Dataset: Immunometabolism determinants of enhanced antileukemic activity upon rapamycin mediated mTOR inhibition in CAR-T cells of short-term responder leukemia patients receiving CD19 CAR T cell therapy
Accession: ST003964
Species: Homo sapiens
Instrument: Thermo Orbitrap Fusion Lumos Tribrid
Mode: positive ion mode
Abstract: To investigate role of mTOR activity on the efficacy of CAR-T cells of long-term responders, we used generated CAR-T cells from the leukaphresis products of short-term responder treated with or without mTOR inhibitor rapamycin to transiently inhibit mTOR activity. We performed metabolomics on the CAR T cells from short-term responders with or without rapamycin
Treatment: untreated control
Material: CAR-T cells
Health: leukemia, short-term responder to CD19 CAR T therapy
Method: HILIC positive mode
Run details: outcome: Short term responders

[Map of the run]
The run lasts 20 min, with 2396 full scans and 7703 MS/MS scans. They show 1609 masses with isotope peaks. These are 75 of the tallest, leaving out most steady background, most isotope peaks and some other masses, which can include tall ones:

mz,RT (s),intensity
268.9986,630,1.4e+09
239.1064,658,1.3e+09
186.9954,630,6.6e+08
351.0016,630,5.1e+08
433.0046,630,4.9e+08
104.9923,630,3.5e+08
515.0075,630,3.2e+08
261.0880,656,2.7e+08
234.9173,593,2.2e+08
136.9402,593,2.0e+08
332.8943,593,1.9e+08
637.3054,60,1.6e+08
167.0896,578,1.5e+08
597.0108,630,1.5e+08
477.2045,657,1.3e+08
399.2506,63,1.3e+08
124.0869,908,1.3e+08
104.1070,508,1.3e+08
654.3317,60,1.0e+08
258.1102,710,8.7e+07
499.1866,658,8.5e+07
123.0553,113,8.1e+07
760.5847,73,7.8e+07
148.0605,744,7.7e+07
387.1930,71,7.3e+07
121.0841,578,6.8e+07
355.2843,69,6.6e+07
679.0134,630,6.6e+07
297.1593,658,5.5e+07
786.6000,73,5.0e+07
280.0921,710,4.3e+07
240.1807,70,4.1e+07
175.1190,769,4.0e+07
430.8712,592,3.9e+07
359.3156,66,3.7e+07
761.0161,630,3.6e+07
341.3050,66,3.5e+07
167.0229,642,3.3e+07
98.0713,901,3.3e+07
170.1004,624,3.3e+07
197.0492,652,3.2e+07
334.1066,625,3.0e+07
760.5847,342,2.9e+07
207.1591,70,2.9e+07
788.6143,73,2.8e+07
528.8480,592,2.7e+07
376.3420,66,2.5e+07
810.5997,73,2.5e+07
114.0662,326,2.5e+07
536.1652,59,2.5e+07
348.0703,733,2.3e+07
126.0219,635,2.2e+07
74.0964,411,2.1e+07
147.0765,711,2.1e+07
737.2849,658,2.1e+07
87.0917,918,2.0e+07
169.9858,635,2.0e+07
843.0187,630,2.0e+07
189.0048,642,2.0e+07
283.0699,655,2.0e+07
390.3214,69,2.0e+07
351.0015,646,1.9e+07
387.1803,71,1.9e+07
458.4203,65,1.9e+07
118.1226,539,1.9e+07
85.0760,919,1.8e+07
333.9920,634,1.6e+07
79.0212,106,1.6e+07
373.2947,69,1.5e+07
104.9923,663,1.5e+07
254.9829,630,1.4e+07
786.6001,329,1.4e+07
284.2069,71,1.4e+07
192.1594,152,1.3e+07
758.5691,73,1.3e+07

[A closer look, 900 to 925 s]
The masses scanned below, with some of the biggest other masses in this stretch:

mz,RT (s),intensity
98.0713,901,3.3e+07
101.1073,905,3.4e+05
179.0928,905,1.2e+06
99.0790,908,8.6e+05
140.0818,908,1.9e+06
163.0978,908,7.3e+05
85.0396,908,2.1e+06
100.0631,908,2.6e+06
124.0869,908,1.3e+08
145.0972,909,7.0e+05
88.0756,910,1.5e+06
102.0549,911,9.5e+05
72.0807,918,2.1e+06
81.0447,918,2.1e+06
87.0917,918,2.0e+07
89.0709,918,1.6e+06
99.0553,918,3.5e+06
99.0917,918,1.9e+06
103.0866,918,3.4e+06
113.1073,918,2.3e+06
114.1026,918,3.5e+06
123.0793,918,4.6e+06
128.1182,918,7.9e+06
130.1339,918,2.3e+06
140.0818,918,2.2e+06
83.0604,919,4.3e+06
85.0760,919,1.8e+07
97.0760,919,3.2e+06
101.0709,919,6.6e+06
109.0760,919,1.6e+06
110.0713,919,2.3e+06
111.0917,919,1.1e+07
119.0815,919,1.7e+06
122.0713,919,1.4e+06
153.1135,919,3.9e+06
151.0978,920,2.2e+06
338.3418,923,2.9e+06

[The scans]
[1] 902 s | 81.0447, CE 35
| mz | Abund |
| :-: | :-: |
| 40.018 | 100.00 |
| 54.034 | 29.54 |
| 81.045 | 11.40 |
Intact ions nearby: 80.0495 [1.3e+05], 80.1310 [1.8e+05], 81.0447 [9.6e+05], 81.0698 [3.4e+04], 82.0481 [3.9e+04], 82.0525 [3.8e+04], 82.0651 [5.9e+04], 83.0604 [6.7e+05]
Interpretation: The ion is C4H5N2+.
Assigned peaks: m/z 40.018 C2H2N+ (C2H3N lost); m/z 54.034 C3H4N+ (HCN lost); m/z 81.045 precursor

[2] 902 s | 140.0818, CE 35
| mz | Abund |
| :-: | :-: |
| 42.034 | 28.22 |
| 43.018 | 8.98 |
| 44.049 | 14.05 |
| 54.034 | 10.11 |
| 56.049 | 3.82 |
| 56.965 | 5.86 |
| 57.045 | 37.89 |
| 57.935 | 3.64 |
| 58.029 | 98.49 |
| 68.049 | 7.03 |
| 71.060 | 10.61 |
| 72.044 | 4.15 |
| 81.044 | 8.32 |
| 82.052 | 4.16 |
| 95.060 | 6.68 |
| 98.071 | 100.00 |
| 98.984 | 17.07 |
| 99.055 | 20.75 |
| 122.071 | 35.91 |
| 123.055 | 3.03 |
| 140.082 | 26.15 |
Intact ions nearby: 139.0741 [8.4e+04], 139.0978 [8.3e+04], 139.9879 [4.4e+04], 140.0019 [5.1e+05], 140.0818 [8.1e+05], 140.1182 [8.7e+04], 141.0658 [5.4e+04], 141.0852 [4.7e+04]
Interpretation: Ion C6H10N3O+, likely [M+H]+ of C6H9N3O; structure open. Class: Organonitrogen compounds.
Assigned peaks: m/z 42.034 C2H4N+ (C4H6N2O lost); m/z 43.018 C2H3O+ (C4H7N3 lost); m/z 44.049 C2H6N+ (C4H4N2O lost); m/z 54.034 C3H4N+ (C3H6N2O lost); m/z 57.045 C2H5N2+ (C4H5NO lost); m/z 58.029 C2H4NO+ (C4H6N2 lost); m/z 68.049 C4H6N+ (C2H4N2O lost); m/z 71.060 C3H7N2+ (C3H3NO lost); m/z 72.044 C3H6NO+ (C3H4N2 lost); m/z 81.044 C4H5N2+ (C2H5NO lost); m/z 95.060 C5H7N2+ (CH3NO lost); m/z 98.071 C4H8N3+ (C2H2O lost); m/z 99.055 C4H7N2O+ (C2H3N lost); m/z 122.071 C6H8N3+ (H2O lost); m/z 140.082 precursor
Possible structures (probability): N-(3-methyl-1H-imidazol-3-ium-5-yl)acetamide, CC(=O)Nc1c[n+](C)c[nH]1 as [M+H]+ (0.09); N-(1-methylpyrazol-4-yl)acetamide, CC(=O)Nc1cnn(C)c1 as [M+H]+ (0.07); other (0.84)

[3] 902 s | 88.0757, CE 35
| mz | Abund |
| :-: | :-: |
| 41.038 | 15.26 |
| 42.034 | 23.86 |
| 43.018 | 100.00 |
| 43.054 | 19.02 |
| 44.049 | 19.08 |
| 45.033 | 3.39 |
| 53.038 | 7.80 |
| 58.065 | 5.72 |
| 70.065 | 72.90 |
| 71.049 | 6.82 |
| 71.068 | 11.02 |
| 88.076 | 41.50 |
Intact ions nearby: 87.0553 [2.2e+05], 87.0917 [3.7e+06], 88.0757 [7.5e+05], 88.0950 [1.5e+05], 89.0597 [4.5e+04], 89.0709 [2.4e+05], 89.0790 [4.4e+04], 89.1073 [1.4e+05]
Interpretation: The ion is C4H10NO+.
Assigned peaks: m/z 41.038 C3H5+ (CH5NO lost); m/z 42.034 C2H4N+ (C2H6O lost); m/z 43.018 C2H3O+ (C2H7N lost); m/z 43.054 C3H7+ (CH3NO lost); m/z 44.049 C2H6N+ (C2H4O lost); m/z 53.038 C4H5+ (H2O + NH3 lost); m/z 58.065 C3H8N+ (CH2O lost); m/z 70.065 C4H8N+ (H2O lost); m/z 71.049 C4H7O+ (NH3 lost); m/z 88.076 precursor

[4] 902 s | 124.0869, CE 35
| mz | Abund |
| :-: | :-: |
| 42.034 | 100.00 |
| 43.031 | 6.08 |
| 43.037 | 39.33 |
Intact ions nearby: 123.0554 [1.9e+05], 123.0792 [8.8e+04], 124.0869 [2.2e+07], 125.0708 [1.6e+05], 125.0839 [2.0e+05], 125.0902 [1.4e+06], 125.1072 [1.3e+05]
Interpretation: The ion is C6H10N3+.
Assigned peaks: m/z 42.034 C2H4N+ (C4H6N2 lost)
Possible structures for C6H9N3 [M+H]+ (probability): 2,4,6-trimethyl-1,3,5-triazine, Cc1nc(C)nc(C)n1 (0.11); 2-amino-4,6-dimethylpyrimidine, Cc1cc(C)nc(N)n1 (0.03); other (0.86)

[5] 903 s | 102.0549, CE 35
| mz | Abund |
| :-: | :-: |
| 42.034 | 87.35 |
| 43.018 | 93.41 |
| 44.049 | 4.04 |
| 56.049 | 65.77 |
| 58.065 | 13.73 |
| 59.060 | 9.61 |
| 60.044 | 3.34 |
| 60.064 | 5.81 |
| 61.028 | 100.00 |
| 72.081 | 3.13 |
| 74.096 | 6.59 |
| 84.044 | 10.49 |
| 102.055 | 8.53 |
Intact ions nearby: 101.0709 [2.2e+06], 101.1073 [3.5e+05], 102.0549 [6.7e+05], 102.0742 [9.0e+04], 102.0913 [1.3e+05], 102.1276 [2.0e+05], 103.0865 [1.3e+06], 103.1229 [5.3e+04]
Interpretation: The ion is C4H8NO2+.
Assigned peaks: m/z 42.034 C2H4N+ (C2H4O2 lost); m/z 43.018 C2H3O+ (C2H5NO lost); m/z 44.049 C2H6N+ (C2H2O2 lost); m/z 56.049 C3H6N+ (CH2O2 lost); m/z 58.065 C3H8N+ (CO2 lost); m/z 61.028 C2H5O2+ (C2H3N lost); m/z 84.044 C4H6NO+ (H2O lost); m/z 102.055 precursor

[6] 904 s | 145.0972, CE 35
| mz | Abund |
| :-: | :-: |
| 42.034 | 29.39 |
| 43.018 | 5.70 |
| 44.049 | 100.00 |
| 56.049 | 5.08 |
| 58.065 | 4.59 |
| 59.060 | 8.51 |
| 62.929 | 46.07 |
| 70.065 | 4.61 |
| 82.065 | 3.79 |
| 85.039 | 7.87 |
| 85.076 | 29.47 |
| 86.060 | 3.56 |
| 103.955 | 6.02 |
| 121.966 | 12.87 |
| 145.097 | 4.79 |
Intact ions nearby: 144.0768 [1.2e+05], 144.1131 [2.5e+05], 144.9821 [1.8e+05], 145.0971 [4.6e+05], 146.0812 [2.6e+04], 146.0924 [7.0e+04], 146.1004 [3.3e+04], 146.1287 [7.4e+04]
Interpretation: Ion C6H13N2O2+, likely [M+H]+ of C6H12N2O2; structure open.
Assigned peaks: m/z 42.034 C2H4N+; m/z 43.018 C2H3O+; m/z 44.049 C2H6N+; m/z 56.049 C3H6N+ (C3H7NO2 lost); m/z 58.065 C3H8N+ (C3H5NO2 lost); m/z 59.060 C2H7N2+ (C4H6O2 lost); m/z 70.065 C4H8N+ (C2H5NO2 lost); m/z 85.039 C3H5N2O+ (C3H8O lost); m/z 85.076 C4H9N2+ (C2H4O2 lost); m/z 145.097 precursor

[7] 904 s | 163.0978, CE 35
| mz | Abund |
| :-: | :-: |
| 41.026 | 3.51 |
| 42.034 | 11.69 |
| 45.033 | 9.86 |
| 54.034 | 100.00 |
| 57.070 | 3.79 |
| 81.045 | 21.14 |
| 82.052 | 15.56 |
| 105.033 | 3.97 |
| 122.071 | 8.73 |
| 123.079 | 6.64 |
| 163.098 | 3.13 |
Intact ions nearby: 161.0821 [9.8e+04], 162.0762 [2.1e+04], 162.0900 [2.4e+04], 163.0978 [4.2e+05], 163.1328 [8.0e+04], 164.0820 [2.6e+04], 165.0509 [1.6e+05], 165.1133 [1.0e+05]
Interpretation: The ion is C8H11N4+.
Assigned peaks: m/z 42.034 C2H4N+; m/z 54.034 C3H4N+; m/z 81.045 C4H5N2+ (C4H6N2 lost); m/z 122.071 C6H8N3+ (C2H3N lost); m/z 163.098 precursor

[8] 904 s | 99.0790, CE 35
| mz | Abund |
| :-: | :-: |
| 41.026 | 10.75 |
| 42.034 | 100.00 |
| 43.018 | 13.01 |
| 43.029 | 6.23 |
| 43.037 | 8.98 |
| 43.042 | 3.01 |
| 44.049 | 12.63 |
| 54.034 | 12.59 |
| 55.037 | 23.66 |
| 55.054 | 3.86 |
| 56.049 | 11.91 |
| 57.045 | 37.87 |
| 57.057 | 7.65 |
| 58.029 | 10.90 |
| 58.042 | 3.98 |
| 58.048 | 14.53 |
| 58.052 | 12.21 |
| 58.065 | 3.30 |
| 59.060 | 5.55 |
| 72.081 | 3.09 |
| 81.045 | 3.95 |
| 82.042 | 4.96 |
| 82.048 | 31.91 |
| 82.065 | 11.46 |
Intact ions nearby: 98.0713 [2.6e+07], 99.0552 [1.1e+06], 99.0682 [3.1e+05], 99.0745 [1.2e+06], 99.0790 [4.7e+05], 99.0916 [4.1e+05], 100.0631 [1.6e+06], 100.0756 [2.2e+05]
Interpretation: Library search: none. Formula: undetermined. By mass alone: 59.060 C2H7N2+, 57.045 C2H5N2+, 56.049 C3H6N+, 54.034 C3H4N+, 44.049 C2H6N+, 43.018 C2H3O+, 42.034 C2H4N+. The spectrum may be mixed.

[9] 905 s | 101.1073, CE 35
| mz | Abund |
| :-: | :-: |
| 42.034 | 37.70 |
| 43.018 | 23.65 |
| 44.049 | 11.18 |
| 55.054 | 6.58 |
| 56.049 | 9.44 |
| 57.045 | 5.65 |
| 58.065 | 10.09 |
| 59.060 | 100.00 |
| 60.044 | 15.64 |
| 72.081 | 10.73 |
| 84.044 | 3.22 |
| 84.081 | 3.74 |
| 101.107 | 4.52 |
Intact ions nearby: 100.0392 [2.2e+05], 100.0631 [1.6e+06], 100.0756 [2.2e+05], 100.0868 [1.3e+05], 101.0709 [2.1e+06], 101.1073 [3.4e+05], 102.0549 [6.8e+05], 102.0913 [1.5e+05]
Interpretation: Ion C5H13N2+, likely [M+H]+ of C5H12N2; structure open.
Assigned peaks: m/z 42.034 C2H4N+ (C3H9N lost); m/z 44.049 C2H6N+ (C3H7N lost); m/z 55.054 C4H7+ (CH6N2 lost); m/z 56.049 C3H6N+ (C2H7N lost); m/z 57.045 C2H5N2+ (C3H8 lost); m/z 58.065 C3H8N+ (C2H5N lost); m/z 59.060 C2H7N2+ (C3H6 lost); m/z 72.081 C4H10N+ (CH3N lost); m/z 101.107 precursor

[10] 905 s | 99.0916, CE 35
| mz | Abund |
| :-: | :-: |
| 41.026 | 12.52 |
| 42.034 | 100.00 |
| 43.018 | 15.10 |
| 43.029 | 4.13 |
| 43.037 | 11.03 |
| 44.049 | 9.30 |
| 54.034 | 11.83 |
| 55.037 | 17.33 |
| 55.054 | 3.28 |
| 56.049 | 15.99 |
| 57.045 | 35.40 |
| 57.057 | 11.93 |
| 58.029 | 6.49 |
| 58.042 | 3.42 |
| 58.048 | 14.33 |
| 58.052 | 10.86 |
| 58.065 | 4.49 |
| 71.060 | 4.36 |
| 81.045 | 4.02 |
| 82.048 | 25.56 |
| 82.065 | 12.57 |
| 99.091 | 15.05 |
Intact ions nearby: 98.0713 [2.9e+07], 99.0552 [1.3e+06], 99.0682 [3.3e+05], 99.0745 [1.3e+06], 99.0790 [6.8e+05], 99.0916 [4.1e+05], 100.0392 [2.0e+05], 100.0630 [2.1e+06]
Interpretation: The ion is C5H11N2+.
Assigned peaks: m/z 42.034 C2H4N+ (C3H7N lost); m/z 44.049 C2H6N+ (C3H5N lost); m/z 54.034 C3H4N+ (C2H7N lost); m/z 56.049 C3H6N+ (C2H5N lost); m/z 57.045 C2H5N2+ (C3H6 lost); m/z 58.065 C3H8N+ (C2H3N lost); m/z 71.060 C3H7N2+ (C2H4 lost); m/z 82.065 C5H8N+ (NH3 lost); m/z 99.091 precursor

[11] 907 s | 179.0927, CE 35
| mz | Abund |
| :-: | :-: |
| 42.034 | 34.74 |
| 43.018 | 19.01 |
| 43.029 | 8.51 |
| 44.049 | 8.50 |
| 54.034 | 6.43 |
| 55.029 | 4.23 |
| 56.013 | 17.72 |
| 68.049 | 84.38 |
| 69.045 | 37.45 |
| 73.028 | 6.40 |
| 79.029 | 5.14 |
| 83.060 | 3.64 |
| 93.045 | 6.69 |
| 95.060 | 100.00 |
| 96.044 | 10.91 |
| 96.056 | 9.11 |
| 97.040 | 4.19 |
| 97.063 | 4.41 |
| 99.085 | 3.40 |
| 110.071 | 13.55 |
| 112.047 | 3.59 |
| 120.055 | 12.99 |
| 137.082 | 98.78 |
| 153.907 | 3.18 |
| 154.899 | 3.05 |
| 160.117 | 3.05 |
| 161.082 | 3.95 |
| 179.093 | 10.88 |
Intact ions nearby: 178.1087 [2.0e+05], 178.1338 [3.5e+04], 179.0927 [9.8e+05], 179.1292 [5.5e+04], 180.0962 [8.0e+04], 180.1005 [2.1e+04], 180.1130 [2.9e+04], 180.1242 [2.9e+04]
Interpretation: The ion is C8H11N4O+.
Assigned peaks: m/z 42.034 C2H4N+; m/z 43.018 C2H3O+; m/z 44.049 C2H6N+; m/z 54.034 C3H4N+; m/z 55.029 C2H3N2+; m/z 56.013 C2H2NO+; m/z 68.049 C4H6N+; m/z 69.045 C3H5N2+; m/z 79.029 C4H3N2+; m/z 93.045 C5H5N2+ (C3H6N2O lost); m/z 95.060 C5H7N2+ (C3H4N2O lost); m/z 96.044 C5H6NO+ (C3H5N3 lost); m/z 96.056 C4H6N3+ (C4H5NO lost); m/z 97.040 C4H5N2O+ (C4H6N2 lost); m/z 110.071 C5H8N3+ (C3H3NO lost); m/z 120.055 C6H6N3+ (C2H5NO lost); m/z 137.082 C6H9N4+ (C2H2O lost); m/z 179.093 precursor

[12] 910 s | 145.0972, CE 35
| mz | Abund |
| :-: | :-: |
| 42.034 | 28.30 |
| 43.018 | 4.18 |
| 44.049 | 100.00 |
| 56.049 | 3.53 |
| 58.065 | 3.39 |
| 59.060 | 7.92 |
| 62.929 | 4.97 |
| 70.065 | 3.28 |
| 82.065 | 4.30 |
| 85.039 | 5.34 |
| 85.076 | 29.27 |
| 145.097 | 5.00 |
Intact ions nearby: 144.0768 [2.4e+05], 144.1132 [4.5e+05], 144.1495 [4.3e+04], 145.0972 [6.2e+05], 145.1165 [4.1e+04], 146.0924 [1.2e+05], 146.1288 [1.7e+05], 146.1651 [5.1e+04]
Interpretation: Ion C6H13N2O2+, likely [M+H]+ of C6H12N2O2; structure open.
Assigned peaks: m/z 42.034 C2H4N+; m/z 43.018 C2H3O+; m/z 44.049 C2H6N+; m/z 59.060 C2H7N2+ (C4H6O2 lost); m/z 82.065 C5H8N+ (CH5NO2 lost); m/z 85.039 C3H5N2O+ (C3H8O lost); m/z 85.076 C4H9N2+ (C2H4O2 lost); m/z 145.097 precursor

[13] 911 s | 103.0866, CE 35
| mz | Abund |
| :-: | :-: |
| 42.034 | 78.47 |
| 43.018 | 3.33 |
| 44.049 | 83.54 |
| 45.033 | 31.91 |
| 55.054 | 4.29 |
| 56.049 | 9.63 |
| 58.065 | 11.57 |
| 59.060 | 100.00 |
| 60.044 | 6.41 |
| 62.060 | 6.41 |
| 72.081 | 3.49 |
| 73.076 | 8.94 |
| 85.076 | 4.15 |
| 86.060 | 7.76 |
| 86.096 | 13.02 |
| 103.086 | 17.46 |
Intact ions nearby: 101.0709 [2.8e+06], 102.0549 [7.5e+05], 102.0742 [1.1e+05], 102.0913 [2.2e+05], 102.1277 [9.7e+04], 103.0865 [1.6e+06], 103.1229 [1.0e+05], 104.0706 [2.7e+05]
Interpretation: Ion C4H11N2O+, likely [M+H]+ of C4H10N2O; structure open. Class: Organonitrogen compounds.
Assigned peaks: m/z 42.034 C2H4N+ (C2H7NO lost); m/z 44.049 C2H6N+ (C2H5NO lost); m/z 45.033 C2H5O+ (C2H6N2 lost); m/z 56.049 C3H6N+ (CH5NO lost); m/z 58.065 C3H8N+ (CH3NO lost); m/z 59.060 C2H7N2+ (C2H4O lost); m/z 60.044 C2H6NO+ (C2H5N lost); m/z 62.060 C2H8NO+ (C2H3N lost); m/z 73.076 C3H9N2+ (CH2O lost); m/z 85.076 C4H9N2+ (H2O lost); m/z 86.060 C4H8NO+ (NH3 lost); m/z 103.086 precursor
Possible structures for C4H10N2O [M+H]+ (probability): N'-(2-hydroxyethyl)ethanimidamide, CC(N)=NCCO (0.21); 2-(2-aminoethylideneamino)ethanol, NCC=NCCO (0.04); other (0.75)

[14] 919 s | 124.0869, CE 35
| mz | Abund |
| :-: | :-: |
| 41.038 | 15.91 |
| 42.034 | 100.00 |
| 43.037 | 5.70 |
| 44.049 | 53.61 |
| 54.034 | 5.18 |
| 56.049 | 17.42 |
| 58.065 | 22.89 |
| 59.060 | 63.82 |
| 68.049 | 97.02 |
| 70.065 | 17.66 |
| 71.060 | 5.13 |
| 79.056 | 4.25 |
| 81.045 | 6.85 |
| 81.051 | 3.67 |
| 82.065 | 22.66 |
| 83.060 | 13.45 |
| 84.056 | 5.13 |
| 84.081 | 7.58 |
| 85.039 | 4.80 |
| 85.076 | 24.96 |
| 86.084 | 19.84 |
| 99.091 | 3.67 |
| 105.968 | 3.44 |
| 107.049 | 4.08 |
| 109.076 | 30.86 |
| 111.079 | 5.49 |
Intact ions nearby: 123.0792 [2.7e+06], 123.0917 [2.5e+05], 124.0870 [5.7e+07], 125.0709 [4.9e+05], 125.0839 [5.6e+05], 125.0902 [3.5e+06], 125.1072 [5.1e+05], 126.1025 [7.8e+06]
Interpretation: The ion is C6H10N3+.
Assigned peaks: m/z 41.038 C3H5+ (C3H5N3 lost); m/z 42.034 C2H4N+ (C4H6N2 lost); m/z 44.049 C2H6N+ (C4H4N2 lost); m/z 54.034 C3H4N+ (C3H6N2 lost); m/z 56.049 C3H6N+ (C3H4N2 lost); m/z 58.065 C3H8N+ (C3H2N2 lost); m/z 59.060 C2H7N2+ (C4H3N lost); m/z 68.049 C4H6N+ (C2H4N2 lost); m/z 70.065 C4H8N+ (C2H2N2 lost); m/z 71.060 C3H7N2+ (C3H3N lost); m/z 81.045 C4H5N2+ (C2H5N lost); m/z 82.065 C5H8N+ (CH2N2 lost); m/z 83.060 C4H7N2+ (C2H3N lost); m/z 84.056 C3H6N3+ (C3H4 lost); m/z 84.081 C5H10N+ (CN2 lost); m/z 85.076 C4H9N2+ (C2HN lost)

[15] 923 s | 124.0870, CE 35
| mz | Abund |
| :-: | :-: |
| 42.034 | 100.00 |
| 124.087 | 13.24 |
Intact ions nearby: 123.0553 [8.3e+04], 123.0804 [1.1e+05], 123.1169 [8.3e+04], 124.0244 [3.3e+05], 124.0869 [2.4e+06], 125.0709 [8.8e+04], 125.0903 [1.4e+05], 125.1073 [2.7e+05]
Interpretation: The ion is C6H10N3+.
Assigned peaks: m/z 42.034 C2H4N+ (C4H6N2 lost); m/z 124.087 precursor

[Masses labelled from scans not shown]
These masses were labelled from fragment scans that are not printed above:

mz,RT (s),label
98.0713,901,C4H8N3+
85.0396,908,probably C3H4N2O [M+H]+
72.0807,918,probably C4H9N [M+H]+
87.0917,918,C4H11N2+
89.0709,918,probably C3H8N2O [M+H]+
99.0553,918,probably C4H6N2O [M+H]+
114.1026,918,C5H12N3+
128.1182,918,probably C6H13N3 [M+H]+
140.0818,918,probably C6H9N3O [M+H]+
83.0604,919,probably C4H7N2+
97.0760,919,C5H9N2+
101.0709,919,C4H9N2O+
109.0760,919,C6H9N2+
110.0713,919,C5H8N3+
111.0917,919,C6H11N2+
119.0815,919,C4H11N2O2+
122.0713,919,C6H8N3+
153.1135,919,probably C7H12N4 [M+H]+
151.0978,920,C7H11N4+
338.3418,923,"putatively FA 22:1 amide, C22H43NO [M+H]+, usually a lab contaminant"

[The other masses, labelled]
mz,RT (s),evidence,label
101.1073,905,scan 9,probably C5H12N2 [M+H]+
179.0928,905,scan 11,C8H11N4O+
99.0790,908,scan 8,unassigned
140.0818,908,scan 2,probably C6H9N3O [M+H]+
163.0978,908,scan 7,C8H11N4+
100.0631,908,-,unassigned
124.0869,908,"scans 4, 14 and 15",C6H10N3+
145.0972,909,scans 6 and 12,probably C6H12N2O2 [M+H]+
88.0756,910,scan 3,C4H10NO+
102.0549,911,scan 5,C4H8NO2+
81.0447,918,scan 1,C4H5N2+
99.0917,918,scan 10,C5H11N2+
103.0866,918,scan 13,probably C4H10N2O [M+H]+
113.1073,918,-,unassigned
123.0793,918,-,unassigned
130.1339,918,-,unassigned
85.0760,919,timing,probably [M+H-H2O]+ of the molecule that gives 103.0866 (C4H10N2O)

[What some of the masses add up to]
- At 918 s, 2 masses probably come from one molecule, C4H10N2O: 103.0866 [M+H]+ and 85.0760 [M+H-H2O]+.